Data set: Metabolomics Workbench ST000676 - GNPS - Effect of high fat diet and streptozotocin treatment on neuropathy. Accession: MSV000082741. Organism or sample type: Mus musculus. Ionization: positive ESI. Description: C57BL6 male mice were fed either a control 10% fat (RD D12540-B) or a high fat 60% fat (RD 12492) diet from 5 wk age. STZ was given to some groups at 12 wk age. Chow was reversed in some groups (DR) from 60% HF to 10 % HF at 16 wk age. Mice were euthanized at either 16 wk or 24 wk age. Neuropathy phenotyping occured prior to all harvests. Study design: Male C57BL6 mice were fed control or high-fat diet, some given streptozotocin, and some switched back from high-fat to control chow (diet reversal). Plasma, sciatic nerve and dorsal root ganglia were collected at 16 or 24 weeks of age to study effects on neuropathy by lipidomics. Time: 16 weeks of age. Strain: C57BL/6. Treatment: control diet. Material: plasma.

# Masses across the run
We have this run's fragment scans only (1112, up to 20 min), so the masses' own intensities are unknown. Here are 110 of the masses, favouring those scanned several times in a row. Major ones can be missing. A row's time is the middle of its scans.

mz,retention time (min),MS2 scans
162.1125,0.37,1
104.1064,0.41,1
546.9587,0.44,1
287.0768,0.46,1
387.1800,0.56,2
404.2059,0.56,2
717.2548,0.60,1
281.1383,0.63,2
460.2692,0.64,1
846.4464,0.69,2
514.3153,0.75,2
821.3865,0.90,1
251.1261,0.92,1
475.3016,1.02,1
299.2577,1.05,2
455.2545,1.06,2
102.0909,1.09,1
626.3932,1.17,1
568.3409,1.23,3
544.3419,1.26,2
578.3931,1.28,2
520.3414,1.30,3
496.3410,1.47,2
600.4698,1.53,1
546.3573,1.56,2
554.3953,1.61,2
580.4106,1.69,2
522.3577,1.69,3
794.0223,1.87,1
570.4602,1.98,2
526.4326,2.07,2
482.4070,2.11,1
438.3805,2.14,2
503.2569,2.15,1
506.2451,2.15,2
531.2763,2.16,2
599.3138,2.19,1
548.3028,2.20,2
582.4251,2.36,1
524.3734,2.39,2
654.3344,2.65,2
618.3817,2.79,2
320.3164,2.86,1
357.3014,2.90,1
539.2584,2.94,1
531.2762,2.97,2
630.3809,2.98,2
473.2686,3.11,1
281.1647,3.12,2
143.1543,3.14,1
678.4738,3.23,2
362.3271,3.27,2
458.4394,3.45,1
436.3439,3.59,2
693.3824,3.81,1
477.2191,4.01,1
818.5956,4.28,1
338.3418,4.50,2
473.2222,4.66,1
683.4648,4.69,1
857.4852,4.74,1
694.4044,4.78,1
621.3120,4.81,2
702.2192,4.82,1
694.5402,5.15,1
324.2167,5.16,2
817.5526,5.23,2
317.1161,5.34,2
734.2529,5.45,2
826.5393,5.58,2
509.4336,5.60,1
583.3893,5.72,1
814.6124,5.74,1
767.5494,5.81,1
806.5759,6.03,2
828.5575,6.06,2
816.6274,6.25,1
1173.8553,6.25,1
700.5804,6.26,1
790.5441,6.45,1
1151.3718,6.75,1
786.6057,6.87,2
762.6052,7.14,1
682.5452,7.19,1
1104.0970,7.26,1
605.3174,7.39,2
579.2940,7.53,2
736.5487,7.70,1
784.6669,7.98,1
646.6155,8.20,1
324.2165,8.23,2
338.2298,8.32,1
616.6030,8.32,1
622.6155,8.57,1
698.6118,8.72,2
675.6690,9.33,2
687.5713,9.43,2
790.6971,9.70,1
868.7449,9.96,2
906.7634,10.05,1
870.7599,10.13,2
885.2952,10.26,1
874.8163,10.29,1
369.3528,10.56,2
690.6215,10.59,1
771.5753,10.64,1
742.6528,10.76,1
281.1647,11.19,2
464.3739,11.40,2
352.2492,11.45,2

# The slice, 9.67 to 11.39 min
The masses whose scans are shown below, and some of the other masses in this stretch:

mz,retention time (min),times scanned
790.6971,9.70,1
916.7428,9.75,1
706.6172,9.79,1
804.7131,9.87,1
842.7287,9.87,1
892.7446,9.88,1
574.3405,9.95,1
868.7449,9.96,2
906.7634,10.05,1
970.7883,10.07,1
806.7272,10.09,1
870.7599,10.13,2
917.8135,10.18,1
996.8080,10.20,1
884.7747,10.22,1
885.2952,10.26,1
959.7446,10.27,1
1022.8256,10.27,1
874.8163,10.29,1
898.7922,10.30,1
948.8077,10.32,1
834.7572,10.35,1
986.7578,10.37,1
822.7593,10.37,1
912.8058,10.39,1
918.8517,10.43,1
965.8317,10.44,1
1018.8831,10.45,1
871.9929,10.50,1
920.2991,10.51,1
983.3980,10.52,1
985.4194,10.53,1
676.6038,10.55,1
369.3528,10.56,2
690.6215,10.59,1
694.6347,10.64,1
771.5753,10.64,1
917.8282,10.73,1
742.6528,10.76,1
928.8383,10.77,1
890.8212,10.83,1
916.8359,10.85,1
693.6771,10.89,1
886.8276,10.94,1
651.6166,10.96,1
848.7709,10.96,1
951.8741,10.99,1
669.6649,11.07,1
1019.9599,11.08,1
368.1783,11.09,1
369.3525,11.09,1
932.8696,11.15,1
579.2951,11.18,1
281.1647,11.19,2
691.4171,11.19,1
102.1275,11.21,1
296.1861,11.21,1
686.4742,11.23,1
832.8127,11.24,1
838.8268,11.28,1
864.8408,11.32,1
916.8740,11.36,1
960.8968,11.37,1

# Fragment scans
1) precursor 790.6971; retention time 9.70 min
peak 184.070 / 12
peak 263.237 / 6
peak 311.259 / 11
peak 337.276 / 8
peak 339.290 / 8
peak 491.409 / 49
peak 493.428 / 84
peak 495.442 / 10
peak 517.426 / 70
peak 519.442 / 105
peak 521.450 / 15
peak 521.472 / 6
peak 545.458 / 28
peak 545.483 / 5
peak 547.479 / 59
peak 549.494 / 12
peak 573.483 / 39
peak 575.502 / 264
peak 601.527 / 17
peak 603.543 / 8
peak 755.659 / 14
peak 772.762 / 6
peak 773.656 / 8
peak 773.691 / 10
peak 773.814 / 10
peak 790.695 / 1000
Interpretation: Ion formula C49H92NO6+; adduct and structure open. (p = 1.00). Likely class: Glycerolipids.
Assigned peaks: 311.259 C19H35O3+; 491.409 C31H55O4+; 493.428 C31H57O4+; 517.426 C33H57O4+; 519.442 C33H59O4+; 521.450 C33H61O4+; 545.458 C35H61O4+; 573.483 C37H65O4+; 575.502 C37H67O4+; 755.659 C49H87O5+ (loss of H2O + NH3); 790.695 precursor

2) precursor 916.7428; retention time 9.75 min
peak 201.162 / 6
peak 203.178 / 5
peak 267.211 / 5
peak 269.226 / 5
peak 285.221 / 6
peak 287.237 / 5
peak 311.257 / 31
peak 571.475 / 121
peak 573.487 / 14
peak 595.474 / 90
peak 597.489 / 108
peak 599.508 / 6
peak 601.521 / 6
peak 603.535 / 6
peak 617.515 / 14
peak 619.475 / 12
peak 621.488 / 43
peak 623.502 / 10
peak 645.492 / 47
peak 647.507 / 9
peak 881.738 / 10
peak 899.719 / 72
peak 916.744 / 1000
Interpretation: Ion formula C59H98NO6+; adduct and structure open. (p = 0.99). Likely class: Glycerolipids.
Assigned peaks: 201.162 C15H21+; 203.178 C15H23+; 267.211 C20H27+; 269.226 C20H29+; 285.221 C20H29O+; 287.237 C20H31O+; 311.257 C19H35O3+; 571.475 C37H63O4+; 573.487 C37H65O4+; 595.474 C39H63O4+; 597.489 C39H65O4+; 601.521 C39H69O4+; 603.535 C39H71O4+; 617.515 C39H69O5+; 619.475 C41H63O4+; 621.488 C41H65O4+; 623.502 C41H67O4+; 647.507 C43H67O4+; 916.744 precursor

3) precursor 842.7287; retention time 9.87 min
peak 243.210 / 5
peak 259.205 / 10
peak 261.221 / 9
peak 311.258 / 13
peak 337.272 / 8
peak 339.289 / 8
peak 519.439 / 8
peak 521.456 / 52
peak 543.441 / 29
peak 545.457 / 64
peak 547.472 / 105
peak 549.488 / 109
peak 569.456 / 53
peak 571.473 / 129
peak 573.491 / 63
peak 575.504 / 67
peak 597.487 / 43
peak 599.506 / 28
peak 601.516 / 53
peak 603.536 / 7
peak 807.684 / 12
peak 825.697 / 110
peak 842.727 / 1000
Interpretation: Ion formula C53H96NO6+; adduct and structure open. (p = 1.00). Likely class: Glycerolipids.
Assigned peaks: 243.210 C18H27+; 259.205 C18H27O+; 261.221 C18H29O+; 311.258 C19H35O3+; 337.272 C21H37O3+; 339.289 C21H39O3+; 519.439 C33H59O4+; 521.456 C33H61O4+; 543.441 C35H59O4+; 545.457 C35H61O4+; 547.472 C35H63O4+; 549.488 C35H65O4+; 569.456 C37H61O4+; 571.473 C37H63O4+; 575.504 C37H67O4+; 597.487 C39H65O4+; 599.506 C39H67O4+; 601.516 C39H69O4+; 603.536 C39H71O4+; 807.684 C53H91O5+ (loss of H2O + NH3); 825.697 C53H93O6+ (loss of NH3); 842.727 precursor

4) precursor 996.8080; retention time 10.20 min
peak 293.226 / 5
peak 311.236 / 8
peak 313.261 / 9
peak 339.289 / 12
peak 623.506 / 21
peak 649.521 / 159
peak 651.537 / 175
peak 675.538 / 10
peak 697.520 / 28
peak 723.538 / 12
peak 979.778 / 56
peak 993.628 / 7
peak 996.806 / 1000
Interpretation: triacylglycerol; TG 62:12; C65H102O6; [M+NH4]+.
Assigned peaks: 311.236 C22H31O+; 339.289 C21H39O3+; 623.506 C41H67O4+; 649.521 C43H69O4+; 651.537 C43H71O4+; 675.538 C45H71O4+; 697.520 C47H69O4+; 723.538 C49H71O4+; 979.778 C65H103O6+ (loss of NH3); 996.806 precursor

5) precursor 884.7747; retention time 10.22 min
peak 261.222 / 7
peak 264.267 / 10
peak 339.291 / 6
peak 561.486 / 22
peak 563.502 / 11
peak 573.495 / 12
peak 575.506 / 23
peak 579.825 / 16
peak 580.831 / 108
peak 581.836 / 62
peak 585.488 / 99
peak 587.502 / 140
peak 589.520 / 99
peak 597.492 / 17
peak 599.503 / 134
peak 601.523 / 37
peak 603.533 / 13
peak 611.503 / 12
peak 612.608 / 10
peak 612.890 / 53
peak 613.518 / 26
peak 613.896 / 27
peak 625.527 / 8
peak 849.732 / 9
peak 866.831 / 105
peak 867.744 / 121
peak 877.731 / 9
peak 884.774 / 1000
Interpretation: Ion formula C56H102NO6+; adduct and structure open. (p = 0.99). Likely class: Glycerolipids.
Assigned peaks: 261.222 C18H29O+; 264.267 C18H34N+; 561.486 C36H65O4+; 563.502 C36H67O4+; 575.506 C37H67O4+; 585.488 C38H65O4+; 587.502 C38H67O4+; 589.520 C38H69O4+; 599.503 C39H67O4+; 603.533 C39H71O4+; 611.503 C40H67O4+; 612.608 C42H78NO+; 613.518 C40H69O4+; 849.732 C56H97O5+ (loss of H2O + NH3); 867.744 C56H99O6+ (loss of NH3); 884.774 precursor

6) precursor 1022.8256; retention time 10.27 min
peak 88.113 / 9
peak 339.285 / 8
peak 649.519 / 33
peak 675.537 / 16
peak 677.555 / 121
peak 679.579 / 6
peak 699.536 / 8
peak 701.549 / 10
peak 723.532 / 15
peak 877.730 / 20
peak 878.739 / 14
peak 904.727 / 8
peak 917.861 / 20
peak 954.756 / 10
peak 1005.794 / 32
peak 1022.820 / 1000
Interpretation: Ion formula C67H108NO6+; adduct and structure open. (p = 0.94). Likely class: Glycerolipids.
Assigned peaks: 649.519 C43H69O4+; 675.537 C45H71O4+; 699.536 C47H71O4+; 701.549 C47H73O4+; 723.532 C49H71O4+; 877.730 C57H97O6+; 878.739 C60H96NO3+; 954.756 C62H100NO6+ (loss of C5H8); 1005.794 C67H105O6+ (loss of NH3); 1022.820 precursor

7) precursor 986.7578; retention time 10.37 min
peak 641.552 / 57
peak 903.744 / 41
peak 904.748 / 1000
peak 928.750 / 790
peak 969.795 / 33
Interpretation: Best ion formula, uncertain: C61H105KNO6+. Another ion of the same compound would help confirm this. (p = 0.87).
Assigned peaks: 641.552 C42H73O4+; 904.748 C57H103KNO4+ (loss of C4H2O2); 928.750 C59H103KNO4+ (loss of C2H2O2)

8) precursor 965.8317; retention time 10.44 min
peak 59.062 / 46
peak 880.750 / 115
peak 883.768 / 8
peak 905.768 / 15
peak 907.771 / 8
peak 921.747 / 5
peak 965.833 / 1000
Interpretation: Ion formula C61H109N2O6+; adduct and structure open. Another ion of the same compound would help confirm this. (p = 0.93).
Assigned peaks: 880.750 C60H98NO3+; 905.768 C58H101N2O5+ (loss of C3H8O); 907.771 C59H103O6+ (loss of C2H6N2); 965.833 precursor

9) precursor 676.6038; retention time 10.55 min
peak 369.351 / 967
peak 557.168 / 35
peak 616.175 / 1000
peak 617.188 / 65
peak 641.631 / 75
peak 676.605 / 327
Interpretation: Fragments are those of a cholesteryl ester. Mass fits CE 19:4, C46H74O2, as [M+NH4]+.
Assigned peaks: 369.351 C27H45+; 676.605 precursor

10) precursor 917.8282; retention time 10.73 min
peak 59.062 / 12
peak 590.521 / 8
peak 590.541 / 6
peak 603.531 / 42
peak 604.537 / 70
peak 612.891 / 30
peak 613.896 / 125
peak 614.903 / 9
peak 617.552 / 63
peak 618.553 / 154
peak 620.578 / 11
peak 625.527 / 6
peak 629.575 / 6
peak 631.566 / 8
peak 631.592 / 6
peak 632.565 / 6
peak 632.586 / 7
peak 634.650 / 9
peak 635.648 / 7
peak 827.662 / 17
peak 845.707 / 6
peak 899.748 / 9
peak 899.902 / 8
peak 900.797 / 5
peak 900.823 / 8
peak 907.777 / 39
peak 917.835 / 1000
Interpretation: Ion formula C57H109N2O6+; adduct and structure open. Another ion of the same compound would help confirm this. (p = 0.97).
Assigned peaks: 617.552 C40H73O4+; 632.586 C37H78NO6+; 634.650 C42H84NO2+; 917.835 precursor

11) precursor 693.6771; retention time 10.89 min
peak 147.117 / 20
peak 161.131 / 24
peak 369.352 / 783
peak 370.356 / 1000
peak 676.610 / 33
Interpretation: Formula candidates: C45H89O4+ 0.80. If right, neutral C45H88O4, [M+H]+.

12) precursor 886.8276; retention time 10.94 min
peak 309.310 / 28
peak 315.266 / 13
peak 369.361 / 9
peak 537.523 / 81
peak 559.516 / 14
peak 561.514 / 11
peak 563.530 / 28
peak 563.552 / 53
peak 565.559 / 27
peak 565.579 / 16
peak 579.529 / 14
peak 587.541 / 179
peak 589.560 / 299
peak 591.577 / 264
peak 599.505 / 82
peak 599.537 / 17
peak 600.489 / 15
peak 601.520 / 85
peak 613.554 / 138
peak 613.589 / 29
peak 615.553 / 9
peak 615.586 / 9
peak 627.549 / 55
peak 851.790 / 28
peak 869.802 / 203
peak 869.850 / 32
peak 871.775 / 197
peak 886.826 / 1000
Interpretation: Ion formula C57H108NO5+; adduct and structure open. Another ion of the same compound would help confirm this.

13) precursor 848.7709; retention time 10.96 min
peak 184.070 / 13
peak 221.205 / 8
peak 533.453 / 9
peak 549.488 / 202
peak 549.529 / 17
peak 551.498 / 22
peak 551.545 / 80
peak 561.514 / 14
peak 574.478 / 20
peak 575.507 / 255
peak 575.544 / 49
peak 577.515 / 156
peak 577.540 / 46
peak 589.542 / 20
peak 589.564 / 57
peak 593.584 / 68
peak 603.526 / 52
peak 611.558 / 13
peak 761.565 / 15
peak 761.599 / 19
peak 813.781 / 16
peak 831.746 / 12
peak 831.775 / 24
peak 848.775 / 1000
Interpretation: Ion formula C53H102NO6+; adduct and structure open. (p = 0.99). Likely class: Glycerolipids.
Assigned peaks: 549.488 C35H65O4+; 551.498 C35H67O4+; 577.515 C37H69O4+; 589.542 C35H73O6+; 593.584 C39H77O3+; 603.526 C39H71O4+; 611.558 C38H75O5+; 831.746 C53H99O6+ (loss of NH3); 848.775 precursor

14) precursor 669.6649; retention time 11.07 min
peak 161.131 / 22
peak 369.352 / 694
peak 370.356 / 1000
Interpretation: Formula candidates: C45H85N2O+ 0.32.

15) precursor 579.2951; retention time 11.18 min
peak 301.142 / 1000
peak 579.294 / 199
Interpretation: [2M+Na]+ of C16H22O4; probably Dibutyl phthalate, CCCCOC(=O)c1ccccc1C(=O)OCCCC or a near isomer. (p = 0.82) Likely class: Benzene and substituted derivatives. Another ion of the same compound would help confirm this.

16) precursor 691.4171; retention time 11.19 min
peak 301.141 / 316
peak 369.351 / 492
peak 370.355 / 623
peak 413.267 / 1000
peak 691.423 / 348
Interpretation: Best ion formula, uncertain: C40H60NaO8+. (p = 0.68)

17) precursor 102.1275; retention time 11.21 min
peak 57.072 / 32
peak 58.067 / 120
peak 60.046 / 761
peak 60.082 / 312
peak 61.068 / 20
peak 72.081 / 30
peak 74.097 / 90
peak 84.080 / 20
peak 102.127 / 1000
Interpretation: C6H16N+; most likely C6H15N as [M+H]+. No structure assigned. Some main peaks are unassigned, so the spectrum may be mixed.

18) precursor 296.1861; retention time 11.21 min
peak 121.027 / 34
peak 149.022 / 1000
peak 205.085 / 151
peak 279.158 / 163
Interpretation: Elutes with scan 15, and together they fit one molecule, C16H22O4, as [2M+Na]+ there and [M+NH4]+ here. [M+NH4]+ of C16H22O4; probably Dibutyl phthalate, CCCCOC(=O)c1ccccc1C(=O)OCCCC or a near isomer. (p = 0.90).
Assigned peaks: 149.022 C8H5O3+; 279.158 C16H23O4+ (loss of NH3)
Structure candidates for C16H22O4 [M+NH4]+, most likely first: Dibutyl phthalate, CCCCOC(=O)c1ccccc1C(=O)OCCCC: 0.45; Diisobutyl phthalate, CC(C)COC(=O)c1ccccc1C(=O)OCC(C)C: 0.03; not listed: 0.52

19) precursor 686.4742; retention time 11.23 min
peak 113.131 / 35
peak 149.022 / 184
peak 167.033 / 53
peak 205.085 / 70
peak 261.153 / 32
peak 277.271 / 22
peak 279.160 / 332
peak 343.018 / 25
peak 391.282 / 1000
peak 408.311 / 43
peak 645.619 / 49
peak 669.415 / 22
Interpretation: Formula candidates: C35H70NNaO8P+ 0.14.

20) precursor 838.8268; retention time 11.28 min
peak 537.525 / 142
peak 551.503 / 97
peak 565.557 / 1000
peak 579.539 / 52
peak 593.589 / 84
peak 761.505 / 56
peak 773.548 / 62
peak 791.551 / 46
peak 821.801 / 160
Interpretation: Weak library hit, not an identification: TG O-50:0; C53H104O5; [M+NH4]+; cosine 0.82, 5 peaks.

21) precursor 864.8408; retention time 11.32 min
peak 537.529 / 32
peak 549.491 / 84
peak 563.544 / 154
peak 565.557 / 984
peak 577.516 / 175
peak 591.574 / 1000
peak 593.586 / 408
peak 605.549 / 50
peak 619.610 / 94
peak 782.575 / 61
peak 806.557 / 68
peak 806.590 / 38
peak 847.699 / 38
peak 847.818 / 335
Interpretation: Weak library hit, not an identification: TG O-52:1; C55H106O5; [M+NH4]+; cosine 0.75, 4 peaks.

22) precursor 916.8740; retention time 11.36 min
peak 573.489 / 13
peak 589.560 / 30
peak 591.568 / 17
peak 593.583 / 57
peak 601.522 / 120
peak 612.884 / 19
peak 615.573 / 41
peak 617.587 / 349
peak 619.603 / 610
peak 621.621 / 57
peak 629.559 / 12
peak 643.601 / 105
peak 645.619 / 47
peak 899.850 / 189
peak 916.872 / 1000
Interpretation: Best ion formula, uncertain: C59H114NO5+.
Assigned peaks: 593.583 C39H77O3+; 615.573 C41H75O3+; 617.587 C41H77O3+; 619.603 C41H79O3+; 621.621 C41H81O3+; 643.601 C43H79O3+; 645.619 C43H81O3+; 916.872 precursor

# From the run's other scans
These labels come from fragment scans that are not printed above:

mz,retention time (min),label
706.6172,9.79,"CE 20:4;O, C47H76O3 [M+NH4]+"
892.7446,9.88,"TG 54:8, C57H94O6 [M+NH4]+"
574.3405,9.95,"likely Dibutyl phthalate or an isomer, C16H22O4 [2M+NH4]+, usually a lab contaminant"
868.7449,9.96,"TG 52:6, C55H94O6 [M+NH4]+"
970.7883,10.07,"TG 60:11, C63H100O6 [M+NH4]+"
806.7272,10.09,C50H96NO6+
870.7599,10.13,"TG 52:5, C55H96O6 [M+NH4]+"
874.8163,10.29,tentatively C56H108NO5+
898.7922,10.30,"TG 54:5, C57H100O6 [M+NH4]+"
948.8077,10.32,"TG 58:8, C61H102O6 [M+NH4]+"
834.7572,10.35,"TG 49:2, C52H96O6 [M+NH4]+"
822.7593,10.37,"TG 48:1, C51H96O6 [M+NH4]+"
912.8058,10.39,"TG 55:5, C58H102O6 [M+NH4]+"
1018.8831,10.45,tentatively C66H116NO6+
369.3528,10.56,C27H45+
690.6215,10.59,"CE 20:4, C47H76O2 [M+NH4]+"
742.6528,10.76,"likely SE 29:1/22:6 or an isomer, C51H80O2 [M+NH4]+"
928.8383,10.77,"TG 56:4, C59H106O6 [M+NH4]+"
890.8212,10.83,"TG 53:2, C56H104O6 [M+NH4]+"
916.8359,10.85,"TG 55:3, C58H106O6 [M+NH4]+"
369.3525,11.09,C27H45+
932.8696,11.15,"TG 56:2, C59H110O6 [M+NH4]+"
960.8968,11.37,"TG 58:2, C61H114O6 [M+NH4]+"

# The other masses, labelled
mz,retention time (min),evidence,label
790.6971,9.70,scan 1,C49H92NO6+
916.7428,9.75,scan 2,C59H98NO6+
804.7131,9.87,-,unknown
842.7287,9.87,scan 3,C53H96NO6+
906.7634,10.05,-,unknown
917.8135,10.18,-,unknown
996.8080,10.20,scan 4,"TG 62:12, C65H102O6 [M+NH4]+"
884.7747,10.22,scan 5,C56H102NO6+
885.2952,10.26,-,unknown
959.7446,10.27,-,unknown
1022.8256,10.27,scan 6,C67H108NO6+
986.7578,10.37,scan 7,tentatively C61H105KNO6+
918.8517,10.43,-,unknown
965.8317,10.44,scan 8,probably C61H109N2O6+
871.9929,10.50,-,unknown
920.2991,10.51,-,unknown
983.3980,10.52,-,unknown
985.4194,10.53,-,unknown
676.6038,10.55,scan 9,"CE 19:4, C46H74O2 [M+NH4]+"
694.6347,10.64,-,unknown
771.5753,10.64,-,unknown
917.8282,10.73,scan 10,probably C57H109N2O6+
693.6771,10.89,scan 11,unknown
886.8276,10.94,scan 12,probably C57H108NO5+
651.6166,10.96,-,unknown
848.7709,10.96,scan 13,C53H102NO6+
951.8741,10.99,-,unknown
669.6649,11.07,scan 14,unknown
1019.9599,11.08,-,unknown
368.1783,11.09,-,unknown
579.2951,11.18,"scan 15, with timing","probably [2M+Na]+ of the molecule that gives 296.1861 (likely Dibutyl phthalate or an isomer), usually a lab contaminant"
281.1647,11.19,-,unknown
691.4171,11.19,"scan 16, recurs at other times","tentatively C40H60NaO8+ (perhaps background, or a peak's tail)"
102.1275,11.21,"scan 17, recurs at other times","probably C6H15N [M+H]+ (the spectrum may be mixed) (perhaps background, or a peak's tail)"
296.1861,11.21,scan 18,"likely Dibutyl phthalate or an isomer, C16H22O4 [M+NH4]+, usually a lab contaminant"
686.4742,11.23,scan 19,unknown
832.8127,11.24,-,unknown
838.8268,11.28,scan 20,unknown
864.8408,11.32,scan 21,unknown
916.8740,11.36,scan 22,tentatively C59H114NO5+

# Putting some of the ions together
- At 11.21 min, 2 masses probably come from one molecule, likely Dibutyl phthalate or an isomer (C16H22O4), usually a lab contaminant: 296.1861 [M+NH4]+ and 579.2951 [2M+Na]+.